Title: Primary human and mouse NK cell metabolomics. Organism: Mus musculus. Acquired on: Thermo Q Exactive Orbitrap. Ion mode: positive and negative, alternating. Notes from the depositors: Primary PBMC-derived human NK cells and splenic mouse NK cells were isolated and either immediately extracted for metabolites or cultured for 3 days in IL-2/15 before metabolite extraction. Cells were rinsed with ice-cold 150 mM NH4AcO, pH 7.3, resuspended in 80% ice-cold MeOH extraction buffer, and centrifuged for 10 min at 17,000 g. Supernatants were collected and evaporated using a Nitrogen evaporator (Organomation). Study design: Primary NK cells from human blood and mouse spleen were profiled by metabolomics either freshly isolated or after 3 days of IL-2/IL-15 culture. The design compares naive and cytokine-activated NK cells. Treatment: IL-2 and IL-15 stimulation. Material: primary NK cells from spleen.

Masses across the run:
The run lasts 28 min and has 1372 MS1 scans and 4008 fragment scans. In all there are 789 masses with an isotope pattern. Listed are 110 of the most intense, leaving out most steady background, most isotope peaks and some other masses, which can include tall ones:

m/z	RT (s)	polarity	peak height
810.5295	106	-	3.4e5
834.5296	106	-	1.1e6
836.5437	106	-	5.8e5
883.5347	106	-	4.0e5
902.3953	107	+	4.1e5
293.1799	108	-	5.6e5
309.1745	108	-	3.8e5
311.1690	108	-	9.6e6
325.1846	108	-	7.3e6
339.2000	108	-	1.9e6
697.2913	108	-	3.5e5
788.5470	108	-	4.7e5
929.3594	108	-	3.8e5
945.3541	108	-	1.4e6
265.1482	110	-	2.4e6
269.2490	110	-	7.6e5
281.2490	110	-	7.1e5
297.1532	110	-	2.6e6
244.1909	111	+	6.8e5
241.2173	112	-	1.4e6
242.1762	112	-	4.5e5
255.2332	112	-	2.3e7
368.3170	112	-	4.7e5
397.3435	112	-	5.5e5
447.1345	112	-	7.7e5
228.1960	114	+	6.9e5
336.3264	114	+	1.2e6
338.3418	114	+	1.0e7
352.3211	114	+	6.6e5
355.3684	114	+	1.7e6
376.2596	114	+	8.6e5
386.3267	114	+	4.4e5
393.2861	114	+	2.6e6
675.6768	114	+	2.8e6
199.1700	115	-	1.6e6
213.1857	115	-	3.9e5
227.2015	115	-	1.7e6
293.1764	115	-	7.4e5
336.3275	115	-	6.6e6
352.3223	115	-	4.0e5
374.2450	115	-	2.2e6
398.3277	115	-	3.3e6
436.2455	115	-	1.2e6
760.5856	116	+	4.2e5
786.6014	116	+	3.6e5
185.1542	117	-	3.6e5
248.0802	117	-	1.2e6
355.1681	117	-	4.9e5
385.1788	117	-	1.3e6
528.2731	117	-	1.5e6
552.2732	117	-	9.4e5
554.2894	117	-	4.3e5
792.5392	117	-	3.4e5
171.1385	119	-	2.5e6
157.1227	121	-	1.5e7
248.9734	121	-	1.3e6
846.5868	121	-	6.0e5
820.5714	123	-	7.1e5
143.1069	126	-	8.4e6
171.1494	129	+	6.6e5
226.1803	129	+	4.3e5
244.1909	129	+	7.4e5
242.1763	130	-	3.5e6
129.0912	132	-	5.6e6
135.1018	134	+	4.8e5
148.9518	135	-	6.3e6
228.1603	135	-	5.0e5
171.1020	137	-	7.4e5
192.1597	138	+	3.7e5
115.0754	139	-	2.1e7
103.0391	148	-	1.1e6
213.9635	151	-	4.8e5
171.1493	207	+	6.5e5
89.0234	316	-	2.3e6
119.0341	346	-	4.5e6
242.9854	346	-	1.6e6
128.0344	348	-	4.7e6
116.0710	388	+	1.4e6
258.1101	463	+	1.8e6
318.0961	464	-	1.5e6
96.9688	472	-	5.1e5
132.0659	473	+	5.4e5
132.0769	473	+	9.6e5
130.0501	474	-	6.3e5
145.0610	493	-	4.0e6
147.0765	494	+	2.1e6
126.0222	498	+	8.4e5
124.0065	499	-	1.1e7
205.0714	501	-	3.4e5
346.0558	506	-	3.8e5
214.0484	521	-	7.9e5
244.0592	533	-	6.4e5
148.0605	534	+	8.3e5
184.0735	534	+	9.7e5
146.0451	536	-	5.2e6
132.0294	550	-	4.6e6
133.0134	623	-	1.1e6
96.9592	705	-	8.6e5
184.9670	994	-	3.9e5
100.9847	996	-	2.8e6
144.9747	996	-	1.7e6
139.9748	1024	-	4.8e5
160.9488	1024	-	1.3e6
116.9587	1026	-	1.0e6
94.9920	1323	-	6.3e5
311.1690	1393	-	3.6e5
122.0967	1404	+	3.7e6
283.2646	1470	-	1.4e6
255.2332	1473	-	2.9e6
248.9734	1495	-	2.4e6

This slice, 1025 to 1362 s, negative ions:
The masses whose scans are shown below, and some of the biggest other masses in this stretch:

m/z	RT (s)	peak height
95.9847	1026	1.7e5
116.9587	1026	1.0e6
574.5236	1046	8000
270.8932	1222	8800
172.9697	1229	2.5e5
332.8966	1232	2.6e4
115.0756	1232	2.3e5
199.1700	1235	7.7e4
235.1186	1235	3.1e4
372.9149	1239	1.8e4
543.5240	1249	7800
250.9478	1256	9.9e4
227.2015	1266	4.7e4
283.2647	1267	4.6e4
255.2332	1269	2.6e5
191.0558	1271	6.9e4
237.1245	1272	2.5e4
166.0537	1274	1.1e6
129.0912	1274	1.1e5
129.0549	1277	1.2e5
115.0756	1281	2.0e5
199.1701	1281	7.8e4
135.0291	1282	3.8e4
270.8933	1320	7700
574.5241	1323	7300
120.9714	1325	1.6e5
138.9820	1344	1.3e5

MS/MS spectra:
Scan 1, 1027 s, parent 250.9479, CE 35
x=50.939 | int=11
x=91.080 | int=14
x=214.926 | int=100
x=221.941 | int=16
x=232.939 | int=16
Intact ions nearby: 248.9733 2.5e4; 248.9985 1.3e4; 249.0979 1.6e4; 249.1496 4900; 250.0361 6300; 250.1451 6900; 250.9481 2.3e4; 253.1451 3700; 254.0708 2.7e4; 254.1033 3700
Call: Neutral losses: H2O to 232.939, 2 H2O to 214.926. Ranked ion formulas (unconfirmed): C8H9BrClO2-, score 0.74. If right, neutral C8H10BrClO2, [M-H]-. If C8H9BrClO2-: assigned product ions: 232.939 C8H7BrClO-, 214.926 C8H5BrCl-.

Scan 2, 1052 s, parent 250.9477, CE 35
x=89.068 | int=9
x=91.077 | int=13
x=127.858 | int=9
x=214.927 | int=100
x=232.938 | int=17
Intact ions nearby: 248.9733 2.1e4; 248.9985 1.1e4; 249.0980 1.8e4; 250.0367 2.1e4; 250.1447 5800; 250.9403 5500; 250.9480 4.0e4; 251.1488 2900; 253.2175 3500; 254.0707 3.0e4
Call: Neutral losses: H2O to 232.938, 2 H2O to 214.927. Ranked ion formulas (unconfirmed): C8H9BrClO2-, score 0.76. If right, neutral C8H10BrClO2, [M-H]-. If C8H9BrClO2-: assigned ions: 232.938 C8H7BrClO-, 214.927 C8H5BrCl-.

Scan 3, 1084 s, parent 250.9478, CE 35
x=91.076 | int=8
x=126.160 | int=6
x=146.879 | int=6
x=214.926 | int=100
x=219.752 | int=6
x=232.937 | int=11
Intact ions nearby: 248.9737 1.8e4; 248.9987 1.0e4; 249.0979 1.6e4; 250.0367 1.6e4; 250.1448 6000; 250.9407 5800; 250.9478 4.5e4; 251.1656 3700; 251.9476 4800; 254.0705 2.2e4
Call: Neutral losses: H2O to 232.937, 2 H2O to 214.926. Ranked ion formulas (unconfirmed): C8H9BrClO2-, score 0.77. If right, neutral C8H10BrClO2, [M-H]-. If C8H9BrClO2-: assigned product ions: 232.937 C8H7BrClO-, 214.926 C8H5BrCl-.

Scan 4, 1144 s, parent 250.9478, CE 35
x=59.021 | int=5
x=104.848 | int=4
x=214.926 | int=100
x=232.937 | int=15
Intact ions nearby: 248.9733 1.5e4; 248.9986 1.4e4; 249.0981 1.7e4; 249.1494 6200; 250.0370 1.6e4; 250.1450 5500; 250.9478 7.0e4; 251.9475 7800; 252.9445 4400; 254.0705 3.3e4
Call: Likely inorganic or metal-containing ion.

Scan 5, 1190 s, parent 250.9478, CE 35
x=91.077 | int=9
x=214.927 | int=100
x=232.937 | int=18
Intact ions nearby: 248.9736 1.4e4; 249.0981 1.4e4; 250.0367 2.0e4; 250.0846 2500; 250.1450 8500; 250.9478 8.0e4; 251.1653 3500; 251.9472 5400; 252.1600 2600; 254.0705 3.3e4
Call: Likely inorganic or metal-containing ion. This scan alone may not settle the call.

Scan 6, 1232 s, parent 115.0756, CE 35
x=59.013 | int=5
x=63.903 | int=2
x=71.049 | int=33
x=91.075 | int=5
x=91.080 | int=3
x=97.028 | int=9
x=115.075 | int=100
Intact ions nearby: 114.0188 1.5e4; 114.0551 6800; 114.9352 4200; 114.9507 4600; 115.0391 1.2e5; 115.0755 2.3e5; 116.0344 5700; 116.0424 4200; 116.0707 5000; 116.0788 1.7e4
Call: Neutral losses: C4H8 to 59.013. Ranked ion formulas (unconfirmed): C6H11O2-, score 0.60. If right, neutral C6H12O2, [M-H]-. If C6H11O2-: peaks explained: 71.049 C4H7O-, 59.013 C2H3O2-.

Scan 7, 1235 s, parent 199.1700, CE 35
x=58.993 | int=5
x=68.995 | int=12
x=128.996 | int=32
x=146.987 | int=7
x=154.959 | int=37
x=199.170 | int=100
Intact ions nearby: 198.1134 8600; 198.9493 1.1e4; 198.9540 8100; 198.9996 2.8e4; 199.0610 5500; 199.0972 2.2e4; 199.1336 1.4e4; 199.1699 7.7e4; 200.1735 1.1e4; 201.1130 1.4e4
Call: Composition C12H23O2-; not identified further. The spectrum may be mixed.

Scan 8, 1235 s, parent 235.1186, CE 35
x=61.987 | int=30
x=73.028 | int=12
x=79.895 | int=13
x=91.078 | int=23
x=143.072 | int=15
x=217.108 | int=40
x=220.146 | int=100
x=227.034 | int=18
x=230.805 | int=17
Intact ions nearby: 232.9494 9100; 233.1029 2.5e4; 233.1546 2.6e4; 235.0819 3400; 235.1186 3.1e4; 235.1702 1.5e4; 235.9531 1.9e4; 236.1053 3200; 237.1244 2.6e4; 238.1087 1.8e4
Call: Neutral losses: H2O to 217.108. Fragments with one fitting formula: 91.078 C4H11O2-.

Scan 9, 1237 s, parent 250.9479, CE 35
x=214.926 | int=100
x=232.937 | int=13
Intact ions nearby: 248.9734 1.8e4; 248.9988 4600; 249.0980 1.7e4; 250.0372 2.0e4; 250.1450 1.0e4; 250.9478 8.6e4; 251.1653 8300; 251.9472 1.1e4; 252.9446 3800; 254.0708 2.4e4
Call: Likely inorganic or metal-containing ion.

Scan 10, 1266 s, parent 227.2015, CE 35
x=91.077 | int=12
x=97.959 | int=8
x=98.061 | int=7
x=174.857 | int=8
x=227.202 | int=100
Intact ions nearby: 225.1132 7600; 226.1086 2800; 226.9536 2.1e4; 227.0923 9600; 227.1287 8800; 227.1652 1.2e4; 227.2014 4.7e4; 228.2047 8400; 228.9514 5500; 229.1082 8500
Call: Ion formula probably C14H27O2-. The spectrum may be mixed.

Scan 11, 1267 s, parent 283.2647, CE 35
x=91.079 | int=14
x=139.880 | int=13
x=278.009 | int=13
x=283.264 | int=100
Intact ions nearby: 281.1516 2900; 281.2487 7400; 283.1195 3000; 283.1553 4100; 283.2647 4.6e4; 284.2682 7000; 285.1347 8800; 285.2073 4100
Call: Ion formula probably C18H35O2-.

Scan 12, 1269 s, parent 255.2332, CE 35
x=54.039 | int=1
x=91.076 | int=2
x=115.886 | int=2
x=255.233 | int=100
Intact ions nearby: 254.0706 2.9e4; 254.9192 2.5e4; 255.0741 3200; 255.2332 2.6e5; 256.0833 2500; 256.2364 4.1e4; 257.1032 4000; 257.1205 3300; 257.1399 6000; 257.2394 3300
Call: Ion formula probably C16H31O2-.

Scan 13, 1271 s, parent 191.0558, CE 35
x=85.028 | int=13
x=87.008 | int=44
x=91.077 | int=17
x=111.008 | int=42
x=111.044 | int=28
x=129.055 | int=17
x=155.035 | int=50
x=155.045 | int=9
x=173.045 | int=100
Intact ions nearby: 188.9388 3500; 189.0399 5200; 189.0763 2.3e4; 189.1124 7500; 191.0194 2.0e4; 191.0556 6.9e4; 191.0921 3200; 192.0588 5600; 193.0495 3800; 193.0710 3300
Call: Ion formula probably C7H11O6-.
Peak assignments: 85.028 C4H5O2-; 87.008 C3H3O3-; 91.077 C4H11O2- (loss of C3O4); 111.008 C5H3O3-; 111.044 C6H7O2- (loss of CH4O4); 129.055 C6H9O3- (loss of CH2O3); 155.035 C7H7O4- (loss of 2 H2O); 173.045 C7H9O5- (loss of H2O)

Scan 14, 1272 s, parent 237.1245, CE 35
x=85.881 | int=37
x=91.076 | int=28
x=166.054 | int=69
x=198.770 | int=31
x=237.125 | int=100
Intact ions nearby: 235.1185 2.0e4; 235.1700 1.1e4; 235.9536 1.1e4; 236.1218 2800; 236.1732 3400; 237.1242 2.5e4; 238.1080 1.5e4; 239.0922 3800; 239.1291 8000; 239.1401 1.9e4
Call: Ion formula probably C12H17N2O3-.

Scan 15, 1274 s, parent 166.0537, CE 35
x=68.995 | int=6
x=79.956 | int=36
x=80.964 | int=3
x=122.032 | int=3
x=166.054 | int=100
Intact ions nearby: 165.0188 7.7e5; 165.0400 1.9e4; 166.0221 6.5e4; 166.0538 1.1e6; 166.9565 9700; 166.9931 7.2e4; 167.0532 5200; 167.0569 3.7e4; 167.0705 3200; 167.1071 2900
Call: Ranked ion formulas (unconfirmed): C5H12NO3S-, score 0.54. If right, neutral C5H13NO3S, [M-H]-.

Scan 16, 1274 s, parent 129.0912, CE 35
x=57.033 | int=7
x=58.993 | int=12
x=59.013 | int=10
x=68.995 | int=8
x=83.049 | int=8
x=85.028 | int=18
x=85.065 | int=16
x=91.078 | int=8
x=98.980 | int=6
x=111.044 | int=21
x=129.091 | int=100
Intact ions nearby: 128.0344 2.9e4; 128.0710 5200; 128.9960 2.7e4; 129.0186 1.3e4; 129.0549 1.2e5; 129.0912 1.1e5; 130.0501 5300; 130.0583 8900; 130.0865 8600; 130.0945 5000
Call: Likely formula C7H14O2 ([M-H]-, ion C7H13O2-). Class: Fatty Acyls. The spectrum may be mixed.
Chance of each structure for C7H14O2 [M-H]-: 5-methylhexanoic acid, CC(C)CCCC(=O)O (19%); CCC(C)CCC(=O)O (13%); Heptanoate, CCCCCCC(=O)O (7%); CCCC(C)CC(=O)O (3%); 3,4-dimethyl valeric acid, CC(C)C(C)CC(=O)O (3%); not listed (55%)
Peak assignments: 57.033 C3H5O- (loss of C4H8O); 59.013 C2H3O2- (loss of C5H10); 83.049 C5H7O- (loss of C2H6O); 85.028 C4H5O2- (loss of C3H8); 85.065 C5H9O- (loss of C2H4O); 91.078 C4H11O2- (loss of C3H2); 129.091 precursor

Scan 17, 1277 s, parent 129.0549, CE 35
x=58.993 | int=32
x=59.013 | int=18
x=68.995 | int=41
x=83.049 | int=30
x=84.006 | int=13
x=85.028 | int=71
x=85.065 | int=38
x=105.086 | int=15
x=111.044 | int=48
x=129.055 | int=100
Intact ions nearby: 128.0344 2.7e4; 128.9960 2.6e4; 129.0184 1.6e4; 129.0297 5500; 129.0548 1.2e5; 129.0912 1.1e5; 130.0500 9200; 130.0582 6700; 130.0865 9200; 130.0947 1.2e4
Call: Ion formula probably C6H9O3-. The spectrum may be mixed.
Peak assignments: 59.013 C2H3O2- (loss of C4H6O); 83.049 C5H7O- (loss of CH2O2); 85.028 C4H5O2- (loss of C2H4O); 85.065 C5H9O- (loss of CO2); 111.044 C6H7O2- (loss of H2O); 129.055 precursor

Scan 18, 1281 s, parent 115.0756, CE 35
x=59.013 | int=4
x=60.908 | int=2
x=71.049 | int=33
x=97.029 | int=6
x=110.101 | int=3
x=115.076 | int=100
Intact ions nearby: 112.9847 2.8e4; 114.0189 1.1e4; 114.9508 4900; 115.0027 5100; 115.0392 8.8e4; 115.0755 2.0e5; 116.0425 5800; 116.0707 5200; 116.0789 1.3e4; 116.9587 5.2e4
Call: Ion formula probably C6H11O2-.
Chance of each structure for C6H12O2 [M-H]-: Cyclohexane-1,2-diol, OC1CCCCC1O (36%); not listed (64%)
Peak assignments: 59.013 C2H3O2- (loss of C4H8); 71.049 C4H7O- (loss of C2H4O); 115.076 precursor

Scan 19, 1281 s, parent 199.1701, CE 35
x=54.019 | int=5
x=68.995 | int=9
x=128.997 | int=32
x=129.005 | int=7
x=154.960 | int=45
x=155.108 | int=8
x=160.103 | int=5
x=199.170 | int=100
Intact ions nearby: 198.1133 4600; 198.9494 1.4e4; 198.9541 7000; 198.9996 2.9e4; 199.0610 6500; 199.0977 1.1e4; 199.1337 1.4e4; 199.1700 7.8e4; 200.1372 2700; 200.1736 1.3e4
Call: Composition C12H23O2-; not identified further. The spectrum may be mixed.

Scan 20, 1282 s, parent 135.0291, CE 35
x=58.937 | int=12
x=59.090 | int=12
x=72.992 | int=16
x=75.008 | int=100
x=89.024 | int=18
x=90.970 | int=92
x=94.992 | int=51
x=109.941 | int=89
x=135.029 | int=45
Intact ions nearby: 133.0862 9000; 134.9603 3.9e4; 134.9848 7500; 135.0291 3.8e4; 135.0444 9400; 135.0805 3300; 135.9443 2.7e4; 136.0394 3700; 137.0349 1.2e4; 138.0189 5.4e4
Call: Neutral losses: C2H4O2 to 75.008. Fragments with one fitting formula: 89.024 C3H5O3-, 75.008 C2H3O3-, 72.992 C2HO3-. The spectrum may be mixed.

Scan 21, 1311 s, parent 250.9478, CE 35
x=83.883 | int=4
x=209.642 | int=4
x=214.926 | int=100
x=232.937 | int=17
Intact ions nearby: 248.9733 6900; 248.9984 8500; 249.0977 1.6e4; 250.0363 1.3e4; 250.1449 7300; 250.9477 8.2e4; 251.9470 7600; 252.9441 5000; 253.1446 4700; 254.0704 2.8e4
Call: Likely inorganic or metal-containing ion. This scan alone may not settle the call.

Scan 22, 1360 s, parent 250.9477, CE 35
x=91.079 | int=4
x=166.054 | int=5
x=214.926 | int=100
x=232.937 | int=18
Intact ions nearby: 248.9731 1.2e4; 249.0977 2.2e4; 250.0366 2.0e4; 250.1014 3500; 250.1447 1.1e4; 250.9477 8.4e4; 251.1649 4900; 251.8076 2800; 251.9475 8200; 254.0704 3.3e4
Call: Likely inorganic or metal-containing ion.

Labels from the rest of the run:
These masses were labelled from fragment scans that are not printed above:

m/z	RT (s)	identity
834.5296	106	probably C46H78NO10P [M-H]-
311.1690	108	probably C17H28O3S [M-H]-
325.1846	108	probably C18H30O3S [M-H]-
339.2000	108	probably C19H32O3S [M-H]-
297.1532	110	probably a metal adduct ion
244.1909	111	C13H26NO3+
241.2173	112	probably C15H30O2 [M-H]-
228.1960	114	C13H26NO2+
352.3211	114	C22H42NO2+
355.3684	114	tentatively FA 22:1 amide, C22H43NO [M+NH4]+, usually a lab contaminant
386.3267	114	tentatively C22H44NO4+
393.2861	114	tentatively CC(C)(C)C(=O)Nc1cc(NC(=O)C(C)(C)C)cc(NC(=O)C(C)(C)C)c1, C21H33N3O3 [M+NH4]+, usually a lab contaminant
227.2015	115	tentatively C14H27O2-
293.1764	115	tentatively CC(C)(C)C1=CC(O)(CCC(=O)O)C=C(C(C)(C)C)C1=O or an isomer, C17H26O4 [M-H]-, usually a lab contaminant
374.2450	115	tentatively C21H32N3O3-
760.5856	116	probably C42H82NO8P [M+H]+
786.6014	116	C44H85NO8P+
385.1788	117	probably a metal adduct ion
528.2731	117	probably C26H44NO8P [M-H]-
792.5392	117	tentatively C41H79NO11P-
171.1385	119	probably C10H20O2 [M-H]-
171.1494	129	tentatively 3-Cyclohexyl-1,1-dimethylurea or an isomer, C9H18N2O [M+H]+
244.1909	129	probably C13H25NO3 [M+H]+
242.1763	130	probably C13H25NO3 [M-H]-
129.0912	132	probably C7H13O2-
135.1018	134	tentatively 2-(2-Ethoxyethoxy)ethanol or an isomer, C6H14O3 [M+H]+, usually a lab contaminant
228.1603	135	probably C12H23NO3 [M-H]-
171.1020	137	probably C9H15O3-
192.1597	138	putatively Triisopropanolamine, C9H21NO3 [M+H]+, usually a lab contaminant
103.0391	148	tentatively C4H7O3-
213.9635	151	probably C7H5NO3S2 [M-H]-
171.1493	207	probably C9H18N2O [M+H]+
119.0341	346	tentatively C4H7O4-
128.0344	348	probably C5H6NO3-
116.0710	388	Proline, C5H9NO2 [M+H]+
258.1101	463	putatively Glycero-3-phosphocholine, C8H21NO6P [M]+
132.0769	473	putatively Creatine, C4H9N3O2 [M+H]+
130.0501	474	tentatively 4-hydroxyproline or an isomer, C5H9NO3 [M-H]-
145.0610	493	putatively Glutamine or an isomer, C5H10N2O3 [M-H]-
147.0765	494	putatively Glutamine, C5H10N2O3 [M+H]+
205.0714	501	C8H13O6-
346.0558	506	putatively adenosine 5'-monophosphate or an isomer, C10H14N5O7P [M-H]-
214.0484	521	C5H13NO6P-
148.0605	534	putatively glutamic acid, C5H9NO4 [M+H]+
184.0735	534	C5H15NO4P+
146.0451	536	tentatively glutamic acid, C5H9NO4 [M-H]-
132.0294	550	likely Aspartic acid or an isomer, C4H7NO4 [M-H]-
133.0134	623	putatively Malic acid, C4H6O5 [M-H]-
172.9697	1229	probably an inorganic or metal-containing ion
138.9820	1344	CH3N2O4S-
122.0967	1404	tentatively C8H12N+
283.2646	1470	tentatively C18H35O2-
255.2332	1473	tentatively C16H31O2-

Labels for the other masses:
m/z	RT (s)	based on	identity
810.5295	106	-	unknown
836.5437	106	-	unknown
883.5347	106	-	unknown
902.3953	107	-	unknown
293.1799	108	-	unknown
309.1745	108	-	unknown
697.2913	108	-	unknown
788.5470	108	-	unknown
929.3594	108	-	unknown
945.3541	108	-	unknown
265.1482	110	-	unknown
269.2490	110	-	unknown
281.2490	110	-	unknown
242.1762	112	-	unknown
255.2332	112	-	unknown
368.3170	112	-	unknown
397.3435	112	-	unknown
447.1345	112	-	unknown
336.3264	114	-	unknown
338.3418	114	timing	probably [M+H]+ of the molecule that gives 355.3684 (tentatively FA 22:1 amide), usually a lab contaminant
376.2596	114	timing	probably [M+H]+ of the molecule that gives 393.2861 (C21H33N3O3), usually a lab contaminant
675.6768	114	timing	probably [2M+H]+ of the molecule that gives 355.3684 (tentatively FA 22:1 amide), usually a lab contaminant
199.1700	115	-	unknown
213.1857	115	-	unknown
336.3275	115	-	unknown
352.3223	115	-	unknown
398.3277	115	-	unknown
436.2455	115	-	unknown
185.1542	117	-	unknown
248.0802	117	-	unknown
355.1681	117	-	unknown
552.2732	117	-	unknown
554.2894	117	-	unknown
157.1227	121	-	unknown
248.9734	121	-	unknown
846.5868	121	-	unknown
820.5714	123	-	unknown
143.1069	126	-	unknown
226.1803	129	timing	probably [M+H-H2O]+ of the molecule that gives 244.1909 (C13H25NO3)
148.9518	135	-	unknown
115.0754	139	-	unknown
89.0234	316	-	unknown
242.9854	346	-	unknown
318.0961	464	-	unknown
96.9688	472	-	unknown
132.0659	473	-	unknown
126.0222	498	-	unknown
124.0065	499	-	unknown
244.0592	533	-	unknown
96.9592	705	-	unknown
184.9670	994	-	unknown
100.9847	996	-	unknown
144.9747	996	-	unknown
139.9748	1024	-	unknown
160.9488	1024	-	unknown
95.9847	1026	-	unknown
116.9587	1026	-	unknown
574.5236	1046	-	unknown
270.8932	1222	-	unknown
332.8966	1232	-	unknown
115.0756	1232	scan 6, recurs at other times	unknown (perhaps background, or a peak's tail)
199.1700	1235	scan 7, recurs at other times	probably C12H23O2- (the spectrum may be mixed) (perhaps background, or a peak's tail)
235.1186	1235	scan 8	unknown
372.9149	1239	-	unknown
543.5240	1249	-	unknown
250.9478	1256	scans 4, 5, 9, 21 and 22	probably an inorganic or metal-containing ion
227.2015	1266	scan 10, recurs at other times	tentatively C14H27O2- (the spectrum may be mixed) (perhaps background, or a peak's tail)
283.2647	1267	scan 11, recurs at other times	tentatively C18H35O2- (perhaps background, or a peak's tail)
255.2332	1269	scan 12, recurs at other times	tentatively C16H31O2- (perhaps background, or a peak's tail)
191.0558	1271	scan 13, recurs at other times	tentatively C7H11O6- (perhaps background, or a peak's tail)
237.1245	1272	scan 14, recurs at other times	tentatively C12H17N2O3- (perhaps background, or a peak's tail)
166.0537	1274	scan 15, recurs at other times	unknown (perhaps background, or a peak's tail)
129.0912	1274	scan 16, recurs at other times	probably C7H14O2 [M-H]- (the spectrum may be mixed) (perhaps background, or a peak's tail)
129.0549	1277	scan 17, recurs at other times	tentatively C6H9O3- (the spectrum may be mixed) (perhaps background, or a peak's tail)
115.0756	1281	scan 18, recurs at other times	tentatively C6H11O2- (perhaps background, or a peak's tail)
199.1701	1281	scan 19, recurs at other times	probably C12H23O2- (the spectrum may be mixed) (perhaps background, or a peak's tail)
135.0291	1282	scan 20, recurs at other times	unknown (perhaps background, or a peak's tail)
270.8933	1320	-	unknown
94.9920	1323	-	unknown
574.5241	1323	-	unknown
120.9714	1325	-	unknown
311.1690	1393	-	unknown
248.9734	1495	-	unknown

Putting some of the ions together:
- At 114 s, 2 masses probably come from one molecule, tentatively CC(C)(C)C(=O)Nc1cc(NC(=O)C(C)(C)C)cc(NC(=O)C(C)(C)C)c1 (C21H33N3O3), usually a lab contaminant: 393.2861 [M+NH4]+ and 376.2596 [M+H]+.
- At 114 s, 3 masses probably come from one molecule, tentatively FA 22:1 amide (C22H43NO), usually a lab contaminant: 355.3684 [M+NH4]+, 338.3418 [M+H]+ and 675.6768 [2M+H]+.
- At 129 s, 2 masses probably come from one molecule, C13H25NO3: 244.1909 [M+H]+ and 226.1803 [M+H-H2O]+.